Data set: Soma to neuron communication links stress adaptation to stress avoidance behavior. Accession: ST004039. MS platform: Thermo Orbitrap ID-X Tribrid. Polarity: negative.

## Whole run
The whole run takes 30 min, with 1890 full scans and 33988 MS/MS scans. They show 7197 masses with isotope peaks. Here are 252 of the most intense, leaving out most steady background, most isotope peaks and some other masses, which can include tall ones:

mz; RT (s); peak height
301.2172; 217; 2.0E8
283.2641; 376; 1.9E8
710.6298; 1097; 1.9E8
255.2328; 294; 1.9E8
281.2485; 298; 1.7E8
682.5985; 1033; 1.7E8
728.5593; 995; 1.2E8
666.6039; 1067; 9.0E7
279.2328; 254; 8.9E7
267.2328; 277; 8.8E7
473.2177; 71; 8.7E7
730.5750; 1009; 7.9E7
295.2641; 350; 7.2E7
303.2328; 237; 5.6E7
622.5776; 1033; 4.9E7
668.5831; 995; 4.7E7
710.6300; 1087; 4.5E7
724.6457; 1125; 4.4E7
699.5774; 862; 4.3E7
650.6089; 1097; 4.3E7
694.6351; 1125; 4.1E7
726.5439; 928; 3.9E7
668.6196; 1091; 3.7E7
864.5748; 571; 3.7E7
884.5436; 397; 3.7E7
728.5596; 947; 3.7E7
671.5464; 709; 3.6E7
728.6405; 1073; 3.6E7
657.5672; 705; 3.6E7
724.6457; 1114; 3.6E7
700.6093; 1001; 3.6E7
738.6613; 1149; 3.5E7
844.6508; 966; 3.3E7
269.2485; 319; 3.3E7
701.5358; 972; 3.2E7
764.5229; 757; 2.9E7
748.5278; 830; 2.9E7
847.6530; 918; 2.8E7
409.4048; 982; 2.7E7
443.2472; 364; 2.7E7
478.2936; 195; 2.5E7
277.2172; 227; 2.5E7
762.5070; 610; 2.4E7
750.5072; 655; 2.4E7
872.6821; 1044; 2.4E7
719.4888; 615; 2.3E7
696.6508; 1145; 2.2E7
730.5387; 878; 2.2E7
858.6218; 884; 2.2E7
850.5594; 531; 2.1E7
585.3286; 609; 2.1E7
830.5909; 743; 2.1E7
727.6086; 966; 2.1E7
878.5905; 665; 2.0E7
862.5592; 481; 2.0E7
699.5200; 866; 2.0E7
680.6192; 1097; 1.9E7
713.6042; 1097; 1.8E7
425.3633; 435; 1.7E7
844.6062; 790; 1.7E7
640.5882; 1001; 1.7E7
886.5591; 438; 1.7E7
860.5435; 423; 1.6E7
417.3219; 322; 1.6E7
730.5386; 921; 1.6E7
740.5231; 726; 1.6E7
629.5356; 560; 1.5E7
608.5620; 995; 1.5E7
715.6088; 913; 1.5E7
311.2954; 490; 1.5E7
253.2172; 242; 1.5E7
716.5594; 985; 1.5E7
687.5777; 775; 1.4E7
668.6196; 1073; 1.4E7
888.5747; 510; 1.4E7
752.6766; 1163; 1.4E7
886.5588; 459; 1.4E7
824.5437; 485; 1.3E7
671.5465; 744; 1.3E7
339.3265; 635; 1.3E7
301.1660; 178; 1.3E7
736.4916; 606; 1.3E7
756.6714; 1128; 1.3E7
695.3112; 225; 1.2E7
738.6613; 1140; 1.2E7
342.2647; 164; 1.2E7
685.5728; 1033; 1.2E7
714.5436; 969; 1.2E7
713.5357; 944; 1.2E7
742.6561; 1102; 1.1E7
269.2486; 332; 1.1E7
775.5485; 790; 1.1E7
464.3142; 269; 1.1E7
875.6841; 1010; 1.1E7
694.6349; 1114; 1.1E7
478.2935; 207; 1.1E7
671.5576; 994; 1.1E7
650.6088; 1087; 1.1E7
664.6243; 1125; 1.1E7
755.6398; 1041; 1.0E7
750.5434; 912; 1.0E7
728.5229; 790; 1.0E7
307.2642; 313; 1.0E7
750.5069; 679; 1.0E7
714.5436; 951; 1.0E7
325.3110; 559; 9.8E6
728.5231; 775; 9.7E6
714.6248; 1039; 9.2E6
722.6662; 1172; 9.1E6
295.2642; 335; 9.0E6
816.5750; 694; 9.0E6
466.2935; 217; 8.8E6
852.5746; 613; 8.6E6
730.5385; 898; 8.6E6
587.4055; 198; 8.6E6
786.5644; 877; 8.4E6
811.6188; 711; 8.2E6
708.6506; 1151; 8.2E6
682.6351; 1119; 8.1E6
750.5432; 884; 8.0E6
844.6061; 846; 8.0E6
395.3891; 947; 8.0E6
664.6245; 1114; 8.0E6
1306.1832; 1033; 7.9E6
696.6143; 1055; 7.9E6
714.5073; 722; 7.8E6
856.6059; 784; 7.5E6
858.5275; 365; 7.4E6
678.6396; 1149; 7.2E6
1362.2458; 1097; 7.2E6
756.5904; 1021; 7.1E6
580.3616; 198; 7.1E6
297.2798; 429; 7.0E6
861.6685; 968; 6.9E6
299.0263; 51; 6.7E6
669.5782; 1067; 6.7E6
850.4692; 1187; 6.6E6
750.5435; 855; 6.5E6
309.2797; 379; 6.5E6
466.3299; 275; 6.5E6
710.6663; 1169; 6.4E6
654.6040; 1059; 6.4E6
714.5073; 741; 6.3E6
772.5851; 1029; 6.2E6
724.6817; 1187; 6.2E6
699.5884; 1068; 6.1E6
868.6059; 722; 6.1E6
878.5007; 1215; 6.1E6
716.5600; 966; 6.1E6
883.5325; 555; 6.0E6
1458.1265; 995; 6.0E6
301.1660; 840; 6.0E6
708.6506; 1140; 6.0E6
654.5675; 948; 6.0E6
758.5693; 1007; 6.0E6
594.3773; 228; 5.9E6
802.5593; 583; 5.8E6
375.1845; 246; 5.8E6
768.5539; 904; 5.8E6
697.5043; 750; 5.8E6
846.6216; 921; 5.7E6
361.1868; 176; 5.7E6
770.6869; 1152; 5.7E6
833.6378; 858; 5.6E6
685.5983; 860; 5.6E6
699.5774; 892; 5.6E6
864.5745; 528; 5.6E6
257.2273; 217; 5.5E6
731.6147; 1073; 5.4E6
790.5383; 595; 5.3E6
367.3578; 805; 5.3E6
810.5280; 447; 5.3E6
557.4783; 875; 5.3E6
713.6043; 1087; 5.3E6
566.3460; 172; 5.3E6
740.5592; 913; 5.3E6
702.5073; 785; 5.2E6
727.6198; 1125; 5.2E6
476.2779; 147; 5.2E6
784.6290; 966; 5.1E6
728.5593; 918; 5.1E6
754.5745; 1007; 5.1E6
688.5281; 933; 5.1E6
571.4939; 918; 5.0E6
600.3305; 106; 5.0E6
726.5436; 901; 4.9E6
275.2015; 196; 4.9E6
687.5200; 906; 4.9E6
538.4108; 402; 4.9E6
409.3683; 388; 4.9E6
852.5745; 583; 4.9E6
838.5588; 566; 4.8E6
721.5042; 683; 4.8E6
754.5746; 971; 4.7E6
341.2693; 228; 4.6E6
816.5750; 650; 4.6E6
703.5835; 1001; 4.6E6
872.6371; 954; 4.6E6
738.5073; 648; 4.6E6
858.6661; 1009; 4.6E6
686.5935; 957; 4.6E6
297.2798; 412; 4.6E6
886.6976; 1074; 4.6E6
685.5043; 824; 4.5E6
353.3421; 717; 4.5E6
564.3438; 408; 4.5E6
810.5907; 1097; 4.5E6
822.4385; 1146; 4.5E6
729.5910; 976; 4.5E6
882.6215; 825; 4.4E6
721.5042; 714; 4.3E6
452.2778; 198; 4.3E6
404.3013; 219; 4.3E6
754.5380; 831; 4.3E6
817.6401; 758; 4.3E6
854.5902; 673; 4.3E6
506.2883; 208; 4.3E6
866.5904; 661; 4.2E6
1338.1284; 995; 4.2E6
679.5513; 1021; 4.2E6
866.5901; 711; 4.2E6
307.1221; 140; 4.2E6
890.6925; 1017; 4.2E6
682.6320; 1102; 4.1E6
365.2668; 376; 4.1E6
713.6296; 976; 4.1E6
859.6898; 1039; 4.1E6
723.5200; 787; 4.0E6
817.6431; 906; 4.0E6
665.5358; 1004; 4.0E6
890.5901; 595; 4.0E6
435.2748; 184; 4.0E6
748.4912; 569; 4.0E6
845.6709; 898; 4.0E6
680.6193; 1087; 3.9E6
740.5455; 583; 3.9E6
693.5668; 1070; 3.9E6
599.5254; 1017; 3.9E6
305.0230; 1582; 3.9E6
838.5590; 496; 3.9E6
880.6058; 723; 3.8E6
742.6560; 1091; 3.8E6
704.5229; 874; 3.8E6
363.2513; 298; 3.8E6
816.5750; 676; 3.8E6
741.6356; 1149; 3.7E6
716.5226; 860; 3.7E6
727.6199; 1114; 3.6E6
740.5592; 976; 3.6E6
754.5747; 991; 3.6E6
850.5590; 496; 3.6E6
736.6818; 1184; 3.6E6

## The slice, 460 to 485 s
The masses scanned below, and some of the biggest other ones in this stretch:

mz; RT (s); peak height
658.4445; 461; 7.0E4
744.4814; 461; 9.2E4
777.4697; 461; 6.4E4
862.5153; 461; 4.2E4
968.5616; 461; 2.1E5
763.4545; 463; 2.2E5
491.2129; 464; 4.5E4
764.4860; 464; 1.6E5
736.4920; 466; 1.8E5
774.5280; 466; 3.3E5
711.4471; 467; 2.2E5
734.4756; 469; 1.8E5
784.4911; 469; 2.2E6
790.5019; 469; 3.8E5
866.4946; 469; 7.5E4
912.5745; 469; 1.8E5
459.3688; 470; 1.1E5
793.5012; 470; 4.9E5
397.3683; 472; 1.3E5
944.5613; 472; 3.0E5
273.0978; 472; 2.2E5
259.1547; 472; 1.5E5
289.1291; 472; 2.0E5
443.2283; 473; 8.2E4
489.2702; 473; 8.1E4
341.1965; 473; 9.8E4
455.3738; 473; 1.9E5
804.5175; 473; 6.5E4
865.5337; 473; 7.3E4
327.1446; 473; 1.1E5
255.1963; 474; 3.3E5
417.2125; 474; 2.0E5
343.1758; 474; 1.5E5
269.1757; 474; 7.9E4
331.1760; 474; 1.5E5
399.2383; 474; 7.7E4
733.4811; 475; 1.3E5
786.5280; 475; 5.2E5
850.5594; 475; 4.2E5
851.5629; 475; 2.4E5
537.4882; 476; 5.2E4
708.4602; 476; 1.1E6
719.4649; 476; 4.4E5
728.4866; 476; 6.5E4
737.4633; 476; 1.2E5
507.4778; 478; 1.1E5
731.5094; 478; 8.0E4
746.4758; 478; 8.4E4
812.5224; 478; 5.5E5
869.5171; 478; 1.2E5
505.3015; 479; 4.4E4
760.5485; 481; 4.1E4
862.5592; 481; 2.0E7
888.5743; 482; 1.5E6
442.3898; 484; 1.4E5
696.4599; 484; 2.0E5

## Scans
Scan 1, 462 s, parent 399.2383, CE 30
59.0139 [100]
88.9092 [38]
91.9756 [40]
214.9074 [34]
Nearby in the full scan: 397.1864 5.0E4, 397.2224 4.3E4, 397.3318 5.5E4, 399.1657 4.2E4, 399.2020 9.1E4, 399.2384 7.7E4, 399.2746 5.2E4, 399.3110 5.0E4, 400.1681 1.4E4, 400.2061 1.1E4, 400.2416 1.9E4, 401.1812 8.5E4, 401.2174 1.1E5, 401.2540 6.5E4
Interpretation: Composition C21H35O7-; not identified further. (p = 0.92).
Peak formulas, by exact mass:
  59.0139 C2H3O2-

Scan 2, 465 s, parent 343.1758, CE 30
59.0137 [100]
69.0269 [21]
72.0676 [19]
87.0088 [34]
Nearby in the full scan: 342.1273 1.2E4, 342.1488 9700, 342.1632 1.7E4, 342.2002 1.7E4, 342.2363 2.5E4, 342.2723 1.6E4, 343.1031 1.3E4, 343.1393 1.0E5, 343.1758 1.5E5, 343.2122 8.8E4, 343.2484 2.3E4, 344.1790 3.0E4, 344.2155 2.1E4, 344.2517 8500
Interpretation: Composition C17H27O7-; not identified further. (p = 0.95).
Peak formulas, by exact mass:
  87.0088 C3H3O3-
  59.0137 C2H3O2-

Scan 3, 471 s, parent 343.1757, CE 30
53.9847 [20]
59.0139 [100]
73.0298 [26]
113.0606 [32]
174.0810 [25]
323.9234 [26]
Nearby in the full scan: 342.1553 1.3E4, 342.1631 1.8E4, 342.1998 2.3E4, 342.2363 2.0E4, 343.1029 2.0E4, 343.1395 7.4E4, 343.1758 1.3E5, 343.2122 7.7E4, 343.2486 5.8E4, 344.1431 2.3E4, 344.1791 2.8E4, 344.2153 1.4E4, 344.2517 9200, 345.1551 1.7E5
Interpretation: Best ion formula, uncertain: C17H27O7-. (p = 0.81) The spectrum may be mixed.
Peak formulas, by exact mass:
  113.0606 C6H9O2-
  73.0298 C3H5O2-
  59.0139 C2H3O2-

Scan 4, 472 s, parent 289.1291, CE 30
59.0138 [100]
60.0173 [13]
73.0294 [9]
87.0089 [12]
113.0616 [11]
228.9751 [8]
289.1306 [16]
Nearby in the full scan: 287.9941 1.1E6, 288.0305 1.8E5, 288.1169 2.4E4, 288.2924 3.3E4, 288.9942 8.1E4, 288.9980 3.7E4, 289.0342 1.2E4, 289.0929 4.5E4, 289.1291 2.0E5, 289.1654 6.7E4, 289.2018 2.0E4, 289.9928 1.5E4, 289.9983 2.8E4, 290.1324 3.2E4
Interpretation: Best ion formula, uncertain: C13H21O7-. (p = 0.80) The spectrum may be mixed.
Peak formulas, by exact mass:
  289.1306 C13H21O7- precursor
  113.0616 C6H9O2-
  87.0089 C3H3O3-
  73.0294 C3H5O2-
  59.0138 C2H3O2-

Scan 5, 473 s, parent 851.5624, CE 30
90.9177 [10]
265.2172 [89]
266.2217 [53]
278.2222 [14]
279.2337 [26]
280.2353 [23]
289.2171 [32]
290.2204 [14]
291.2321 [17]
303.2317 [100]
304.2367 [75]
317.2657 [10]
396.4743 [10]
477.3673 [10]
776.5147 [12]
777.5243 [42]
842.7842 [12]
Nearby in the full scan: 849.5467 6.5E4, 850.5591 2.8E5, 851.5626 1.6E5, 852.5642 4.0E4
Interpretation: Composition C47H81NO10P-; not identified further. The selected precursor is its M+1 isotope peak.

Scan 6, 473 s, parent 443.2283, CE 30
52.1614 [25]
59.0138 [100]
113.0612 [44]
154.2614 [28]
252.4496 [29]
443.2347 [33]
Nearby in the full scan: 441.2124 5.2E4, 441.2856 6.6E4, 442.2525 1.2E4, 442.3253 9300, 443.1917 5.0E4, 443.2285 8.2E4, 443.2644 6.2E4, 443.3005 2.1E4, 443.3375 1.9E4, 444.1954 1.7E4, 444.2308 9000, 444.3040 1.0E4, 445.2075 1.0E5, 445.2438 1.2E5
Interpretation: Composition C22H35O9-; not identified further. Another ion of the same compound would help confirm this. (p = 0.96) The spectrum may be mixed.
Peak formulas, by exact mass:
  113.0612 C6H9O2-
  59.0138 C2H3O2-

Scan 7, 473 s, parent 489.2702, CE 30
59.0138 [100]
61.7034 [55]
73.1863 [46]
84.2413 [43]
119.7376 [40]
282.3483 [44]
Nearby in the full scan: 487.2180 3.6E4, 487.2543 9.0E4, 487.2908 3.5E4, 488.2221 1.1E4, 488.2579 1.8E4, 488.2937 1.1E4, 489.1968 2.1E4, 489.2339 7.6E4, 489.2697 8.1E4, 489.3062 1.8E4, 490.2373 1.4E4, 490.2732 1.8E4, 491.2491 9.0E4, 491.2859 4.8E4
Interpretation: Best ion formula, uncertain: C24H41O10-. Another ion of the same compound would help confirm this. Much of the strong signal is not assigned to this ion. The spectrum may be mixed.

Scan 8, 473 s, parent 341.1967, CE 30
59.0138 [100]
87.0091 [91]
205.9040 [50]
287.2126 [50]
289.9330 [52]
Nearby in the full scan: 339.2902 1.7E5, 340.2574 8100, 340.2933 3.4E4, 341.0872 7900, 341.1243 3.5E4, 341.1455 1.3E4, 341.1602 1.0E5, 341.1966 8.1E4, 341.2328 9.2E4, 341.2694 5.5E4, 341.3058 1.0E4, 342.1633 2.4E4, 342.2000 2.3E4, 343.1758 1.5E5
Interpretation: Best ion formula, uncertain: C18H29O6-. (p = 0.89) The spectrum may be mixed.
Peak formulas, by exact mass:
  87.0091 C3H3O3-
  59.0138 C2H3O2-

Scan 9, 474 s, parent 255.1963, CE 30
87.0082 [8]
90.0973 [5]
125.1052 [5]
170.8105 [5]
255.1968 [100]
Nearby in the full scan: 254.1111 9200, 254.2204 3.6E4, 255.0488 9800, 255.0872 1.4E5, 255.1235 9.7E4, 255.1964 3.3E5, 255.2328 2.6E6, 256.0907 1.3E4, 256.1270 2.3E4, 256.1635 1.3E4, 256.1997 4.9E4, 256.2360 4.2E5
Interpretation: Composition C15H27O3-; not identified further. The spectrum may be mixed.

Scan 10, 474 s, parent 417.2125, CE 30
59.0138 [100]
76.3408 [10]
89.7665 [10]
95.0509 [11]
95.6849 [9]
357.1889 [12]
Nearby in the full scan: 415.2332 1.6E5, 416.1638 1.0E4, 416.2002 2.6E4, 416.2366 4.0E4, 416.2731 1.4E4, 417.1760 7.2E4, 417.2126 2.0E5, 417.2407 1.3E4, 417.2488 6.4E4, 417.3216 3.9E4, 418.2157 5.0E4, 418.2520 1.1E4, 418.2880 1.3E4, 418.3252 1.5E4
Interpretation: Best ion formula, uncertain: C20H33O9-. (p = 0.89).
Peak formulas, by exact mass:
  95.0509 C6H7O-
  59.0138 C2H3O2-

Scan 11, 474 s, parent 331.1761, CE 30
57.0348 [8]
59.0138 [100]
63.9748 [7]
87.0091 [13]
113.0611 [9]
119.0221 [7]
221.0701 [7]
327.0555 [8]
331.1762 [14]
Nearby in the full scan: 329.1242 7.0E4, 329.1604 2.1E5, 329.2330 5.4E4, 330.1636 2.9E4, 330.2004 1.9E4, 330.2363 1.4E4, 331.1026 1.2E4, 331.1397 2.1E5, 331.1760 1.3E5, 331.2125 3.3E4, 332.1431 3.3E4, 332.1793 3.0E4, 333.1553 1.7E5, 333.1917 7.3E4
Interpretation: Composition C16H27O7-; not identified further. (p = 0.98).
Peak formulas, by exact mass:
  331.1762 C16H27O7- precursor
  113.0611 C6H9O2-
  87.0091 C3H3O3-
  59.0138 C2H3O2-
  57.0348 C3H5O-

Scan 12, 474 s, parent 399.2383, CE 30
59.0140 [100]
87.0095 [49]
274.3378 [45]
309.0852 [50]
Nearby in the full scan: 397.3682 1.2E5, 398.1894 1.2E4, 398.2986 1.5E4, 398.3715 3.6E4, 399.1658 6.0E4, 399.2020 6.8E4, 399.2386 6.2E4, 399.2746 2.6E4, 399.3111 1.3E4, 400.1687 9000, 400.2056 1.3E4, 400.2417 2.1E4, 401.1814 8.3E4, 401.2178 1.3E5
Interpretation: Composition C21H35O7-; not identified further. (p = 0.95).
Peak formulas, by exact mass:
  87.0095 C3H3O3-
  59.0140 C2H3O2-

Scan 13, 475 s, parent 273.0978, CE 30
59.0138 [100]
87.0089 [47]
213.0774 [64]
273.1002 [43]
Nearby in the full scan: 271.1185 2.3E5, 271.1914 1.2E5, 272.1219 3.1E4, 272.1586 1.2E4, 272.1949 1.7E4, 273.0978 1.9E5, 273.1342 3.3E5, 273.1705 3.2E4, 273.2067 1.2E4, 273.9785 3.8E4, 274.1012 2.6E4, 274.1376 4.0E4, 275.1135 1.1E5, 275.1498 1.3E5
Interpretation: Composition C12H17O7-; not identified further. (p = 0.99).
Peak formulas, by exact mass:
  273.1002 C12H17O7- precursor
  213.0774 C10H13O5-
  87.0089 C3H3O3-
  59.0138 C2H3O2-

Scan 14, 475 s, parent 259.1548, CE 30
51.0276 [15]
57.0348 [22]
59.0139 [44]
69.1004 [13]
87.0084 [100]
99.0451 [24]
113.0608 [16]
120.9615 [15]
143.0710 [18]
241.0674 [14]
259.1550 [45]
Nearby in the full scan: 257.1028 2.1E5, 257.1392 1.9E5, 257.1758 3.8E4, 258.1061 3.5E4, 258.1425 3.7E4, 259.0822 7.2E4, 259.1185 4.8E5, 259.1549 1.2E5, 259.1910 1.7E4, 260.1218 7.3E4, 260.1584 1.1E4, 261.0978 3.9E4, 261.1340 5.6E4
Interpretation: Composition C13H23O5-; not identified further. (p = 1.00).
Peak formulas, by exact mass:
  259.1550 C13H23O5- precursor
  143.0710 C7H11O3-
  113.0608 C6H9O2-
  99.0451 C5H7O2-
  87.0084 C3H3O3-
  59.0139 C2H3O2-
  57.0348 C3H5O-

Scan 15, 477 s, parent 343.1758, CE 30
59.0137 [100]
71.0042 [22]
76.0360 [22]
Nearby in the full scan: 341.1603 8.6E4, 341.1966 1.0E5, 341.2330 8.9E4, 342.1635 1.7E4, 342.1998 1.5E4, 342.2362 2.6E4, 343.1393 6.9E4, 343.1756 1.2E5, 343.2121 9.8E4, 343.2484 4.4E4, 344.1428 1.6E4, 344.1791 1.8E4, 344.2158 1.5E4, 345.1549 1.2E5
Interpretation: Composition C17H27O7-; not identified further. (p = 0.97).
Peak formulas, by exact mass:
  59.0137 C2H3O2-

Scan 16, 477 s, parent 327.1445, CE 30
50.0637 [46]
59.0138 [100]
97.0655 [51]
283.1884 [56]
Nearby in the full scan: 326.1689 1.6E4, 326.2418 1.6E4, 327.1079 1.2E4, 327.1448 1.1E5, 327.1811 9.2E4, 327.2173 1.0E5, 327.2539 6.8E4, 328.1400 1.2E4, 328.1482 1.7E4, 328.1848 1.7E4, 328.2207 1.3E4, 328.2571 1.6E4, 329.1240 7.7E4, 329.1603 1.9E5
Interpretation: Composition C16H23O7-; not identified further. (p = 0.95).
Peak formulas, by exact mass:
  97.0655 C6H9O-
  59.0138 C2H3O2-

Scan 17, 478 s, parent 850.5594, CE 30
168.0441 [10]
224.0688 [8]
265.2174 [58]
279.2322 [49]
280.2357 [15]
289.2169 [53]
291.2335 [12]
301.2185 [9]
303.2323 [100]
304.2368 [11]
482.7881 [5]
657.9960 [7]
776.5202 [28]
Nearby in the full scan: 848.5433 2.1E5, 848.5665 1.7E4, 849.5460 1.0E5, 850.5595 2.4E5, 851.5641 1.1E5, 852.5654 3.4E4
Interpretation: Level 3: PC 37:6 | C45H78NO8P | [M+CH3COO]-.
Peak formulas, by exact mass:
  303.2323 C20H31O2-
  291.2335 C19H31O2-
  289.2169 C19H29O2-
  279.2322 C18H31O2-
  265.2174 C17H29O2-
  224.0688 C7H15NO5P-

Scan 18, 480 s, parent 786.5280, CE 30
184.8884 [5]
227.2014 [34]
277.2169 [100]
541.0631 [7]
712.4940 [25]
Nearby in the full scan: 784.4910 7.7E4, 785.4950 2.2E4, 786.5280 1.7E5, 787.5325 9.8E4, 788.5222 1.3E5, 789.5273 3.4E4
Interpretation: Lipid: PC 14:0_18:3 (C40H74NO8P, [M+CH3COO]-). Chain lengths come from the fragments; sn-positions and double-bond positions are open.
Peak formulas, by exact mass:
  712.4940 C39H71NO8P-
  277.2169 C18H29O2-
  227.2014 C14H27O2-

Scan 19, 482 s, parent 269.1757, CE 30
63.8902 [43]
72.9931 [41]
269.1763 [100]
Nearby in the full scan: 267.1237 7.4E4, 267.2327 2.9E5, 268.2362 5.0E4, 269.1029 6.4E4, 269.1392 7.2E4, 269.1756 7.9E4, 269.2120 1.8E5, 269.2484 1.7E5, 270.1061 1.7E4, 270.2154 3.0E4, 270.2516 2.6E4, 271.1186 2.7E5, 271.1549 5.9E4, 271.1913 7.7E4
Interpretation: Best ion formula, uncertain: C15H25O4-. This scan alone may not settle the call. The spectrum may be mixed.

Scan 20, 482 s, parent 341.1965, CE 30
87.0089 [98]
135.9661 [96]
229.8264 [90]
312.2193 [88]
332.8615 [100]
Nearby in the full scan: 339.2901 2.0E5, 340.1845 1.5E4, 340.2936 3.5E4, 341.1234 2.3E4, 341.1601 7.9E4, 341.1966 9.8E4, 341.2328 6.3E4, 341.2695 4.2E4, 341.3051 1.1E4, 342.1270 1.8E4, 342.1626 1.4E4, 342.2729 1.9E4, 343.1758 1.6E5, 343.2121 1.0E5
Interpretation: Best ion formula, uncertain: C18H29O6-. This scan alone may not settle the call. Much of the strong signal is not assigned to this ion. The spectrum may be mixed.

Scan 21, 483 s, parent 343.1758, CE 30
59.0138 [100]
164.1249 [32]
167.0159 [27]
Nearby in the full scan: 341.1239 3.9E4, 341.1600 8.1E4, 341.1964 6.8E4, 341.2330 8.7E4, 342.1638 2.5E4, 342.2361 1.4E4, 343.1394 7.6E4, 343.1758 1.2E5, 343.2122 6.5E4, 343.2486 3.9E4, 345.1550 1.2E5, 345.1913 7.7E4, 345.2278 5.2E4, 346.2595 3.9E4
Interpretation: Composition C17H27O7-; not identified further. (p = 0.92).
Peak formulas, by exact mass:
  59.0138 C2H3O2-

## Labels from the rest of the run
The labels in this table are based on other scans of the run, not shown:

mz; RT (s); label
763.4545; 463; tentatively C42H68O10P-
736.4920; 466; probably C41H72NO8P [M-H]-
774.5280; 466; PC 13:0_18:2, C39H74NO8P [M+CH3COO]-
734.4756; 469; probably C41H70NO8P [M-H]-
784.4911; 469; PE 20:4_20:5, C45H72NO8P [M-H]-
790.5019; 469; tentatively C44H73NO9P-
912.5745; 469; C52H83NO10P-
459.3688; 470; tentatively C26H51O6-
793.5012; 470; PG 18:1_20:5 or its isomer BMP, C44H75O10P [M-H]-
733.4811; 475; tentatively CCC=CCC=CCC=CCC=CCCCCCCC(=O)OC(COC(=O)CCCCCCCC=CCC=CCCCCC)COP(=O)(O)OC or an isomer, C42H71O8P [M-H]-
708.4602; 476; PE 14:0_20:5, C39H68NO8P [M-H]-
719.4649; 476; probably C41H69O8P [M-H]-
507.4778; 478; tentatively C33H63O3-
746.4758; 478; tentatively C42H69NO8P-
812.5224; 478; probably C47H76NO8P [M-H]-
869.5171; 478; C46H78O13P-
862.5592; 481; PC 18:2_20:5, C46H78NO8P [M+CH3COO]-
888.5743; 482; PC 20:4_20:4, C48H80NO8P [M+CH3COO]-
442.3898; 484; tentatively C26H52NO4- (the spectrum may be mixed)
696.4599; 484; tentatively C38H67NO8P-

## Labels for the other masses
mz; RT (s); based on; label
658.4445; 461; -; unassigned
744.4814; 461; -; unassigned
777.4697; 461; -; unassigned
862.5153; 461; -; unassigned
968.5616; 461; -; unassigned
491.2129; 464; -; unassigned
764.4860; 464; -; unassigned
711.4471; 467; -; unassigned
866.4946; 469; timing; probably [M-H+CH3COONa]- of the molecule that gives 784.4911 (PE 20:4_20:5)
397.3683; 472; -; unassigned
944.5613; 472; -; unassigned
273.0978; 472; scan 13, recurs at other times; C12H17O7- (perhaps background, or a peak's tail)
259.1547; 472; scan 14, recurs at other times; C13H23O5- (perhaps background, or a peak's tail)
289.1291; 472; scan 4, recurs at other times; tentatively C13H21O7- (the spectrum may be mixed) (perhaps background, or a peak's tail)
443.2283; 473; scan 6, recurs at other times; probably C22H35O9- (the spectrum may be mixed) (perhaps background, or a peak's tail)
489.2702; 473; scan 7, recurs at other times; tentatively C24H41O10- (the spectrum may be mixed) (perhaps background, or a peak's tail)
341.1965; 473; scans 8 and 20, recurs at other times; tentatively C18H29O6- (the spectrum may be mixed) (perhaps background, or a peak's tail)
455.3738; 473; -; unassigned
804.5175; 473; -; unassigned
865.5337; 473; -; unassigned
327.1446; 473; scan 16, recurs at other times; C16H23O7- (perhaps background, or a peak's tail)
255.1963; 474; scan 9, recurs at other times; probably C15H27O3- (the spectrum may be mixed) (perhaps background, or a peak's tail)
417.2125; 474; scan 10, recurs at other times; tentatively C20H33O9- (perhaps background, or a peak's tail)
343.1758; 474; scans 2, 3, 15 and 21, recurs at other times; C17H27O7- (perhaps background, or a peak's tail)
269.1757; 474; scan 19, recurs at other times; tentatively C15H25O4- (the spectrum may be mixed) (perhaps background, or a peak's tail)
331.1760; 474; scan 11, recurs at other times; C16H27O7- (perhaps background, or a peak's tail)
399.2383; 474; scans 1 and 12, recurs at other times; C21H35O7- (perhaps background, or a peak's tail)
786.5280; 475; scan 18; PC 14:0_18:3, C40H74NO8P [M+CH3COO]-
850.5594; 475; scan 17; PC 37:6, C45H78NO8P [M+CH3COO]-
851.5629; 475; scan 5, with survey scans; probably an isotope peak of 850.5594
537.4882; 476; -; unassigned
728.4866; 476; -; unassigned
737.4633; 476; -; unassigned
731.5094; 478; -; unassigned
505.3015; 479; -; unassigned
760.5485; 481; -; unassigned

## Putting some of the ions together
- At 469 s, 2 masses probably come from one molecule, PE 20:4_20:5 (C45H72NO8P): 784.4911 [M-H]- and 866.4946 [M-H+CH3COONa]-.